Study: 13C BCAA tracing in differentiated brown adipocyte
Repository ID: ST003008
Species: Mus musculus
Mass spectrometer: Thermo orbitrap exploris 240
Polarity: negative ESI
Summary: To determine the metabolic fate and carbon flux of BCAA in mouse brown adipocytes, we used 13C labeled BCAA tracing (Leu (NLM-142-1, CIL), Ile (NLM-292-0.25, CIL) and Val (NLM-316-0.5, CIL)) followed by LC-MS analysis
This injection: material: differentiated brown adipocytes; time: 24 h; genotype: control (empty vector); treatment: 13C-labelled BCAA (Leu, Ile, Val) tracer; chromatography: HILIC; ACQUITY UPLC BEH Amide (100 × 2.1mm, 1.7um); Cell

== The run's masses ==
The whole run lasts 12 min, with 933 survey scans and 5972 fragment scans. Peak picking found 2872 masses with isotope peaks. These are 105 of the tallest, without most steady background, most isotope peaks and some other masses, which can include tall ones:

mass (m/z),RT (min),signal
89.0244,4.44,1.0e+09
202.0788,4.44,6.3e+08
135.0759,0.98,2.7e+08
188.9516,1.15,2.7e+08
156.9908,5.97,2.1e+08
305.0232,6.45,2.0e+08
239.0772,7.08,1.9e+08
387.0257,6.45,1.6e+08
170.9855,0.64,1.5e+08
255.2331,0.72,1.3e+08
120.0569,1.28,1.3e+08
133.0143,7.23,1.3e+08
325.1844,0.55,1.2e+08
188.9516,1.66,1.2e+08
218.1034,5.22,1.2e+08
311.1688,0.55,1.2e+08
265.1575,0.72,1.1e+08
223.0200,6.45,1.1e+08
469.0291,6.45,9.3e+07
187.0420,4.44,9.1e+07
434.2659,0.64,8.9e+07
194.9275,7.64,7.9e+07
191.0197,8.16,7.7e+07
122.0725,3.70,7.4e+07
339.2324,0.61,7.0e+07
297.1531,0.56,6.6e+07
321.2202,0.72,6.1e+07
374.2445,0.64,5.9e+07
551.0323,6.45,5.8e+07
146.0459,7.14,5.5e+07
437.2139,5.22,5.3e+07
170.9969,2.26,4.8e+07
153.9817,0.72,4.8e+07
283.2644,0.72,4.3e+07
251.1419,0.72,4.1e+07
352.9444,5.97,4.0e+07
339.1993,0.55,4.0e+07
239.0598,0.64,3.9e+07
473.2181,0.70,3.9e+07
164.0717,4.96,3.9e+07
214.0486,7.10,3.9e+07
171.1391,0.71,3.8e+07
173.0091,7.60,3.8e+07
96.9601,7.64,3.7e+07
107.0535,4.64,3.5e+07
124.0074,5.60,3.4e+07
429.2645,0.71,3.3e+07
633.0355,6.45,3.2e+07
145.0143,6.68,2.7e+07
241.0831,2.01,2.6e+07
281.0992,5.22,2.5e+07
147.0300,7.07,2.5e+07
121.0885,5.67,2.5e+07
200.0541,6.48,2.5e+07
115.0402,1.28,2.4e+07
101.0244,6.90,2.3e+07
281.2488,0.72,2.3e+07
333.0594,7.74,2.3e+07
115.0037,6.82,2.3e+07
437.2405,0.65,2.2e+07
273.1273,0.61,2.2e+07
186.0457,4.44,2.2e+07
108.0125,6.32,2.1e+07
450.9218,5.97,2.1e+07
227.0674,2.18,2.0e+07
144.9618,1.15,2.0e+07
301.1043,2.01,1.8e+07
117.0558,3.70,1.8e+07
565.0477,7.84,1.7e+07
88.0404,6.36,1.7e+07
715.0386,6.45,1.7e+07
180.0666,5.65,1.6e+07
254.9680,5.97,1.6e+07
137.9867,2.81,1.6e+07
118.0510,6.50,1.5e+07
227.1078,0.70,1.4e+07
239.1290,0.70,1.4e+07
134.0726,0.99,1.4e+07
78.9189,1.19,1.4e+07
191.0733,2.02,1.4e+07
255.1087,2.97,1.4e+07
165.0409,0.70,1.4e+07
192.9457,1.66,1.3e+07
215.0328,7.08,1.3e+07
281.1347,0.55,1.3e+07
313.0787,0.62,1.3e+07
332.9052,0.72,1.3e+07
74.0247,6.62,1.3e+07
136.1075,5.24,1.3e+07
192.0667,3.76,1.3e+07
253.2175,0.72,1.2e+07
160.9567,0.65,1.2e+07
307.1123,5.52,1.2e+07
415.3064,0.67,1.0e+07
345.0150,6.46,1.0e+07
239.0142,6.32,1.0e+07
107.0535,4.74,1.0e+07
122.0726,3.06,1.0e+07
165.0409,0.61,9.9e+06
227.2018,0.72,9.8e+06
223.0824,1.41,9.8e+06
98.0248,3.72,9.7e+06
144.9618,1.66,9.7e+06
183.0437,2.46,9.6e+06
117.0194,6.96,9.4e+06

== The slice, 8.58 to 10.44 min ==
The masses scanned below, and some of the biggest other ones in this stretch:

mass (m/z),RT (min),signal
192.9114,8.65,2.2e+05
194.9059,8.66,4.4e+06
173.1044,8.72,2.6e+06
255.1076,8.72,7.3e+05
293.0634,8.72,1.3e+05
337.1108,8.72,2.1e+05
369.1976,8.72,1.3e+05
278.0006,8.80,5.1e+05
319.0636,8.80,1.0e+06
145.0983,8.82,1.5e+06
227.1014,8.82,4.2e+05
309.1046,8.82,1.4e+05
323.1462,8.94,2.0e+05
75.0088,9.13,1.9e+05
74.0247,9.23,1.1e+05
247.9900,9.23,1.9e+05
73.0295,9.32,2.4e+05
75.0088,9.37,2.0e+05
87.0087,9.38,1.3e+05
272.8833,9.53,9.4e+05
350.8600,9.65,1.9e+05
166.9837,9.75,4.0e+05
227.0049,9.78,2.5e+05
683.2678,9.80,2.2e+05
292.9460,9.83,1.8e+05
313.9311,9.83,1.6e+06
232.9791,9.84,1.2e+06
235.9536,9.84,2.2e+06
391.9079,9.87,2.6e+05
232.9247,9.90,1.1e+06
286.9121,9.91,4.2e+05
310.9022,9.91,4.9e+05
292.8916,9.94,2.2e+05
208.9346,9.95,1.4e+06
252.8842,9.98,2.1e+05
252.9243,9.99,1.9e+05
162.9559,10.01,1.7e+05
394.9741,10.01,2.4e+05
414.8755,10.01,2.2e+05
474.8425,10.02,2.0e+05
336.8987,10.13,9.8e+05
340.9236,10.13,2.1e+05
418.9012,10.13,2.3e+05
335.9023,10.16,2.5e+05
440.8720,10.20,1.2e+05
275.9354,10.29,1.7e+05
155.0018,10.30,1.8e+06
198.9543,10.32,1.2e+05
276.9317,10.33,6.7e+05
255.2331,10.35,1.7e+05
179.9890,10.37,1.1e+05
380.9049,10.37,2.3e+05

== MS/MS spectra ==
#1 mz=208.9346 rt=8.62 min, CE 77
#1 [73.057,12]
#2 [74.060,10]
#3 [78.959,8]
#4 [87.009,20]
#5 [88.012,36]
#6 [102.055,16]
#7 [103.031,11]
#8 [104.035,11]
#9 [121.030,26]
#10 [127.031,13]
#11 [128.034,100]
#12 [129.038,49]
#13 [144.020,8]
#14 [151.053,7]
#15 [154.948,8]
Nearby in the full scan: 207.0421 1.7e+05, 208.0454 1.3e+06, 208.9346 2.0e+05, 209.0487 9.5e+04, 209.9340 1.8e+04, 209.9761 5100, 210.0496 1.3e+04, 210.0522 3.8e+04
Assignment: Reads as inorganic or metal-containing ion. A better scan would help confirm this.

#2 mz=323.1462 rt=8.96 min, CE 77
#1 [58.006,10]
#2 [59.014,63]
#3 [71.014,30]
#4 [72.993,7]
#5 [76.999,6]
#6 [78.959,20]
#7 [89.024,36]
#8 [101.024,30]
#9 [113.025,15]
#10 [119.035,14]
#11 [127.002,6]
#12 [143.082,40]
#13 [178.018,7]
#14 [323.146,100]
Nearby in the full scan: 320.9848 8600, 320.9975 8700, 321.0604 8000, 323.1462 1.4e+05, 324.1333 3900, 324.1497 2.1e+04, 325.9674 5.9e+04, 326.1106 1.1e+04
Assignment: Precursor loses C6H12O6 to 143.082. Tentatively 5-(beta-galactosyloxy)-lysine, NCC(CCC(N)C(=O)O)OC1OC(CO)C(O)C(O)C1O or a related isomer (C12H24N2O8, [M-H]-).

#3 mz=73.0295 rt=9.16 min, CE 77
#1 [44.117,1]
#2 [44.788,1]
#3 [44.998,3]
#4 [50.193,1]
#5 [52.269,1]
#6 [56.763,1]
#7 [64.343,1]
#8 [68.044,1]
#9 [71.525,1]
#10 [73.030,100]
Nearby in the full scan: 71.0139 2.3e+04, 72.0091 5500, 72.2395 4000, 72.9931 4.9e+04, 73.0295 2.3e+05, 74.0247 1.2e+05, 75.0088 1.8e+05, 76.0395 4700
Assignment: Precursor loses C2H4 to 44.998. The ion is C3H5O2-.

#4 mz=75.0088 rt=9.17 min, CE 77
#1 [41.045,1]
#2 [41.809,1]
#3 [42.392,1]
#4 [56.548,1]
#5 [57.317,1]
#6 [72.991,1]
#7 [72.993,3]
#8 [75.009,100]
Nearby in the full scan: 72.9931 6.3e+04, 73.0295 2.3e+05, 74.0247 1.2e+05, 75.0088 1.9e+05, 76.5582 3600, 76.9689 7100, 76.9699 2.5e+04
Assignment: Ion C2H3O3-, likely [M-H]- of C2H4O3; structure open.

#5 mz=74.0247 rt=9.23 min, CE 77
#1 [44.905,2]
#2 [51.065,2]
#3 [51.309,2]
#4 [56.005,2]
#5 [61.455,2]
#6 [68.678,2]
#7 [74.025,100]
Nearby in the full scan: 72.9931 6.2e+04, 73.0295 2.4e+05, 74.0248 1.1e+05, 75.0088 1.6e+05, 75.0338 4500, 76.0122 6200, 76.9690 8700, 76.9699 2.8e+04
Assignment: Ion C2H4NO2-, likely [M-H]- of C2H5NO2; structure open.

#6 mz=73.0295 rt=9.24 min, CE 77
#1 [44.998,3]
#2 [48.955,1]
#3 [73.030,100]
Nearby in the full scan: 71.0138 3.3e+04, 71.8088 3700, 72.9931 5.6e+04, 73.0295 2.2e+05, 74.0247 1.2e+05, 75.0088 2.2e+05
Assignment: Precursor loses C2H4 to 44.998. The ion is C3H5O2-. A better scan would help confirm this.
Candidates for C3H6O2 [M-H]-, with the chance of each: propionate, CCC(=O)O 0.09; Hydroxyacetone, CC(=O)CO 0.04; Methyl acetate, COC(C)=O 0.03; none of these 0.84

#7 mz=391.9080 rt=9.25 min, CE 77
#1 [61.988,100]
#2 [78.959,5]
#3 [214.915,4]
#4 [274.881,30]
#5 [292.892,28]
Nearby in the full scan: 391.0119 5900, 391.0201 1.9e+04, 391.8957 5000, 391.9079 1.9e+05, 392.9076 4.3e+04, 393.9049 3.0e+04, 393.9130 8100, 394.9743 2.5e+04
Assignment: Reads as inorganic or metal-containing ion.

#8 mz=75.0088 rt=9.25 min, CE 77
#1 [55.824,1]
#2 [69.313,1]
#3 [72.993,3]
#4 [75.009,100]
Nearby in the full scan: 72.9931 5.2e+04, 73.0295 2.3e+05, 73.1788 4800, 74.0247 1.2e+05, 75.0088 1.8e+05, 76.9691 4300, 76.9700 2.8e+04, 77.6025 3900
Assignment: The ion is C2H3O3-. A better scan would help confirm this.

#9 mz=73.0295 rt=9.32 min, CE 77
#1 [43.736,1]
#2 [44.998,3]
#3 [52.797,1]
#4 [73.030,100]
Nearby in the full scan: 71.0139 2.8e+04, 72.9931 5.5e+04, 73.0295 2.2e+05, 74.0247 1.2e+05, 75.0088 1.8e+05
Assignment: Precursor loses C2H4 to 44.998. The ion is C3H5O2-. A better scan would help confirm this.
Candidates for C3H6O2 [M-H]-, with the chance of each: propionate, CCC(=O)O 0.26; none of these 0.74

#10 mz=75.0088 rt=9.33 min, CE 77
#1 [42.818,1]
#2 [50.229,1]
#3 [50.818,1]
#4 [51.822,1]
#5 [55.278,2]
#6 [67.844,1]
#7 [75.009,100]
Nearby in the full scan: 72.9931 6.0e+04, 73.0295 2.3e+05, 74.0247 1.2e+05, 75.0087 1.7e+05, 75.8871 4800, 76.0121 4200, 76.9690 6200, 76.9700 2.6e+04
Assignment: The ion is C2H3O3-. A better scan would help confirm this.

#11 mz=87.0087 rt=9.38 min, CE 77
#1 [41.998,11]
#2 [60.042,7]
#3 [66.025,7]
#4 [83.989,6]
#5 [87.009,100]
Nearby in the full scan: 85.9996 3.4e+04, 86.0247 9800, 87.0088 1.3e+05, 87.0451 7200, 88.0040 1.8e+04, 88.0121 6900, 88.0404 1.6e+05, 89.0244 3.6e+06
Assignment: Tentative composition C3H3O3-.

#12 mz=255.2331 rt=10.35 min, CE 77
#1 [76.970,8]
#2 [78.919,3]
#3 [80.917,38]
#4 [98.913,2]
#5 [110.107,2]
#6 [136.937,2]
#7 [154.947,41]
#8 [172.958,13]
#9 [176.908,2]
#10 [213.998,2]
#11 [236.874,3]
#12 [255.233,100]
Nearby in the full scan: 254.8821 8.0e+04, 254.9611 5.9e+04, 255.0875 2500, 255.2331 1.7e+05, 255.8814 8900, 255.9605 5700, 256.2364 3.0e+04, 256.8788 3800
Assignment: The ion is C16H31O2-.

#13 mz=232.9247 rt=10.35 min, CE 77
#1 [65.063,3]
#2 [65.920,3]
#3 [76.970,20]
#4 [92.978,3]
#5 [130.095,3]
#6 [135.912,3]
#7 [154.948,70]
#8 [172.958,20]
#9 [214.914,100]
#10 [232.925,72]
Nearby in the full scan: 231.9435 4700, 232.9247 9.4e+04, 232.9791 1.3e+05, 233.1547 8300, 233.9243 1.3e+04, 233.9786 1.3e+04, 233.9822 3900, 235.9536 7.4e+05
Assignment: Reads as inorganic or metal-containing ion. The spectrum may be mixed.

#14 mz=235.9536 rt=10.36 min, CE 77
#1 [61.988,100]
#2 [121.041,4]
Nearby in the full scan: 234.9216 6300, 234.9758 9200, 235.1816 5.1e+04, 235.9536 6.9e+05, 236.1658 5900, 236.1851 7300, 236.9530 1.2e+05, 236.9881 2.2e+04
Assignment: Tentative formulas, best first: C5H3ClN3O4S-, score 0.18. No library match.

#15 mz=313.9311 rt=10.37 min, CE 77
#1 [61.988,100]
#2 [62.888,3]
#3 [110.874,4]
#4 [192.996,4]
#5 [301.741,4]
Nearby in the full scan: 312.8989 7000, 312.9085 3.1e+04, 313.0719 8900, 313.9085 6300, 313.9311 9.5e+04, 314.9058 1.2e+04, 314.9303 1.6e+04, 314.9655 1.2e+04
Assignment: Reads as inorganic or metal-containing ion. A better scan would help confirm this.

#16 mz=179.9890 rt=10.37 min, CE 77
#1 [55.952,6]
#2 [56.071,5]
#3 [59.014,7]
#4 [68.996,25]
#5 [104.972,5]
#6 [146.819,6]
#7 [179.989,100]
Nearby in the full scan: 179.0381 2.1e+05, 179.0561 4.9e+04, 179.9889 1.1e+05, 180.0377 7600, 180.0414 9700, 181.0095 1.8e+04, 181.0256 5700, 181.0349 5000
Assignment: Tentative composition C3F6NO-. A better scan would help confirm this.

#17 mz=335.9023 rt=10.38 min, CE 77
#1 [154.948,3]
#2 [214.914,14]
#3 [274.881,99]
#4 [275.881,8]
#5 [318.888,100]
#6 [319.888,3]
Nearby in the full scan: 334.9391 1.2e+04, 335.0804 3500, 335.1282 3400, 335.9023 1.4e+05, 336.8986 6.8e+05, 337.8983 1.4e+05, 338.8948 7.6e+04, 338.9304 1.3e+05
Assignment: Reads as inorganic or metal-containing ion.

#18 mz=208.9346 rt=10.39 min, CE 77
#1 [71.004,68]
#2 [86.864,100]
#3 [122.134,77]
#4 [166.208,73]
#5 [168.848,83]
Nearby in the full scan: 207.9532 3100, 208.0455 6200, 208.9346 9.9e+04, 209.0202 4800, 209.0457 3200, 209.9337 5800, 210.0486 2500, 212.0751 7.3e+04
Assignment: Reads as inorganic or metal-containing ion. A better scan would help confirm this.

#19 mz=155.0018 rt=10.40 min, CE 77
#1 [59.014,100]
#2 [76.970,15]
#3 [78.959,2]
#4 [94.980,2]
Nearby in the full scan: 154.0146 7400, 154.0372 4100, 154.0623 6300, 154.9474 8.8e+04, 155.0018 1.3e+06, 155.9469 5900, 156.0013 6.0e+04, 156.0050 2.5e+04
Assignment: Tentative composition C3H7O5S-. This spectrum alone may not be enough to confirm it.
Candidates for C3H8O5S [M-H]-, with the chance of each: LLQ, O=S(=O)(O)CC(O)CO 0.45; 2,2-dihydroxypropane-1-sulfonic acid, CC(O)(O)CS(=O)(=O)O 0.03; none of these 0.52

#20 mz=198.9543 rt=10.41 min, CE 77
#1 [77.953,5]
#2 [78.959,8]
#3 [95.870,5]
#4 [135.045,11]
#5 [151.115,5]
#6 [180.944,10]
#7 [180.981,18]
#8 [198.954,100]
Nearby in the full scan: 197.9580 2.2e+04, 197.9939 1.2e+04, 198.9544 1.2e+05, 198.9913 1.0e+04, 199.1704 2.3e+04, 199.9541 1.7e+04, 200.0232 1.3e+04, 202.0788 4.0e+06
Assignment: Reads as inorganic or metal-containing ion.

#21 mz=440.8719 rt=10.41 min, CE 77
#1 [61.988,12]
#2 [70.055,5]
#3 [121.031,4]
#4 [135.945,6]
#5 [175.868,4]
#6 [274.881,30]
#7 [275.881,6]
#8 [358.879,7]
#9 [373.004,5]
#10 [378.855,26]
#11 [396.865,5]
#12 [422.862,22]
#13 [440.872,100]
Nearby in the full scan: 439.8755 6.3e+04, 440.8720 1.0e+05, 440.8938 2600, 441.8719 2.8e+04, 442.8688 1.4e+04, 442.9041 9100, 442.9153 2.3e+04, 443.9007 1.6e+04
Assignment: Reads as inorganic or metal-containing ion.

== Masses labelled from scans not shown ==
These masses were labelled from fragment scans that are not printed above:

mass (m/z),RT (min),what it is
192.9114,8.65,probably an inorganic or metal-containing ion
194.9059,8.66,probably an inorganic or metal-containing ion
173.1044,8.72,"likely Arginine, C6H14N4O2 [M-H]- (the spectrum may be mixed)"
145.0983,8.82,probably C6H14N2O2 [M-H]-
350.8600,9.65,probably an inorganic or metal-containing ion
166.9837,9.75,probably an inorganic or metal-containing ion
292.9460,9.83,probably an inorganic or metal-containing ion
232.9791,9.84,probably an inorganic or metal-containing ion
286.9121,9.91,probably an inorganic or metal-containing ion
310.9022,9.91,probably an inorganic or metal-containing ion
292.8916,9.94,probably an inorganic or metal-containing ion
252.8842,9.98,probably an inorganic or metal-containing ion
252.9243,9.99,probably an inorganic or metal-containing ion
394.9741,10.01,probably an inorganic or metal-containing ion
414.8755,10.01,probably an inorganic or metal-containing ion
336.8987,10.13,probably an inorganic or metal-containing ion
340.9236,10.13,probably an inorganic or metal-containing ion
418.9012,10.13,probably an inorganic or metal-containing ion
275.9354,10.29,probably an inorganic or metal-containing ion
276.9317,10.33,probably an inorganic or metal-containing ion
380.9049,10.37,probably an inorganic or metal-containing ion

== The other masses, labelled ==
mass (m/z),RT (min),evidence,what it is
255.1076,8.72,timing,probably [M-H+CH3COONa]- of the molecule that gives 173.1044 (likely Arginine)
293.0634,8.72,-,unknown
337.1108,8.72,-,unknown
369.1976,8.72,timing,probably [2M+Na-2H]- of the molecule that gives 173.1044 (likely Arginine)
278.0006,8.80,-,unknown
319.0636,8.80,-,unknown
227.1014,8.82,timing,probably [M-H+CH3COONa]- of the molecule that gives 145.0983 (C6H14N2O2)
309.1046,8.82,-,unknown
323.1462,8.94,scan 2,"tentatively 5-(beta-galactosyloxy)-lysine or an isomer, C12H24N2O8 [M-H]-"
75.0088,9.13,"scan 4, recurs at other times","probably C2H4O3 [M-H]- (perhaps background, or a peak's tail)"
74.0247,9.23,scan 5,probably C2H5NO2 [M-H]-
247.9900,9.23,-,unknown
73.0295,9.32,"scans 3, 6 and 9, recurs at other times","probably C3H5O2- (perhaps background, or a peak's tail)"
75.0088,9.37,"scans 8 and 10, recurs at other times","probably C2H3O3- (perhaps background, or a peak's tail)"
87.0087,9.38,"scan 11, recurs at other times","tentatively C3H3O3- (perhaps background, or a peak's tail)"
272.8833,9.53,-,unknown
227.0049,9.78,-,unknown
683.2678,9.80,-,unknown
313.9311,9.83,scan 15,probably an inorganic or metal-containing ion
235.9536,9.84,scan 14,unknown
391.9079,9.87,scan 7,probably an inorganic or metal-containing ion
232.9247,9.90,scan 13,probably an inorganic or metal-containing ion
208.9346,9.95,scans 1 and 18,probably an inorganic or metal-containing ion
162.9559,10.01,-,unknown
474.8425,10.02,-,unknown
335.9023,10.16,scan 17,probably an inorganic or metal-containing ion
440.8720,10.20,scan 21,probably an inorganic or metal-containing ion
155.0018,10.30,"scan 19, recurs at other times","tentatively C3H7O5S- (perhaps background, or a peak's tail)"
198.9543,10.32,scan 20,probably an inorganic or metal-containing ion
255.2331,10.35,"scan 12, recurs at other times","probably C16H31O2- (perhaps background, or a peak's tail)"
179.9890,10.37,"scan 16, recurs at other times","tentatively C3F6NO- (perhaps background, or a peak's tail)"

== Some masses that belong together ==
- At 8.72 min, 3 masses probably come from one molecule, likely Arginine (C6H14N4O2): 173.1044 [M-H]-, 255.1076 [M-H+CH3COONa]- and 369.1976 [2M+Na-2H]-.
- At 8.82 min, 2 masses probably come from one molecule, C6H14N2O2: 145.0983 [M-H]- and 227.1014 [M-H+CH3COONa]-.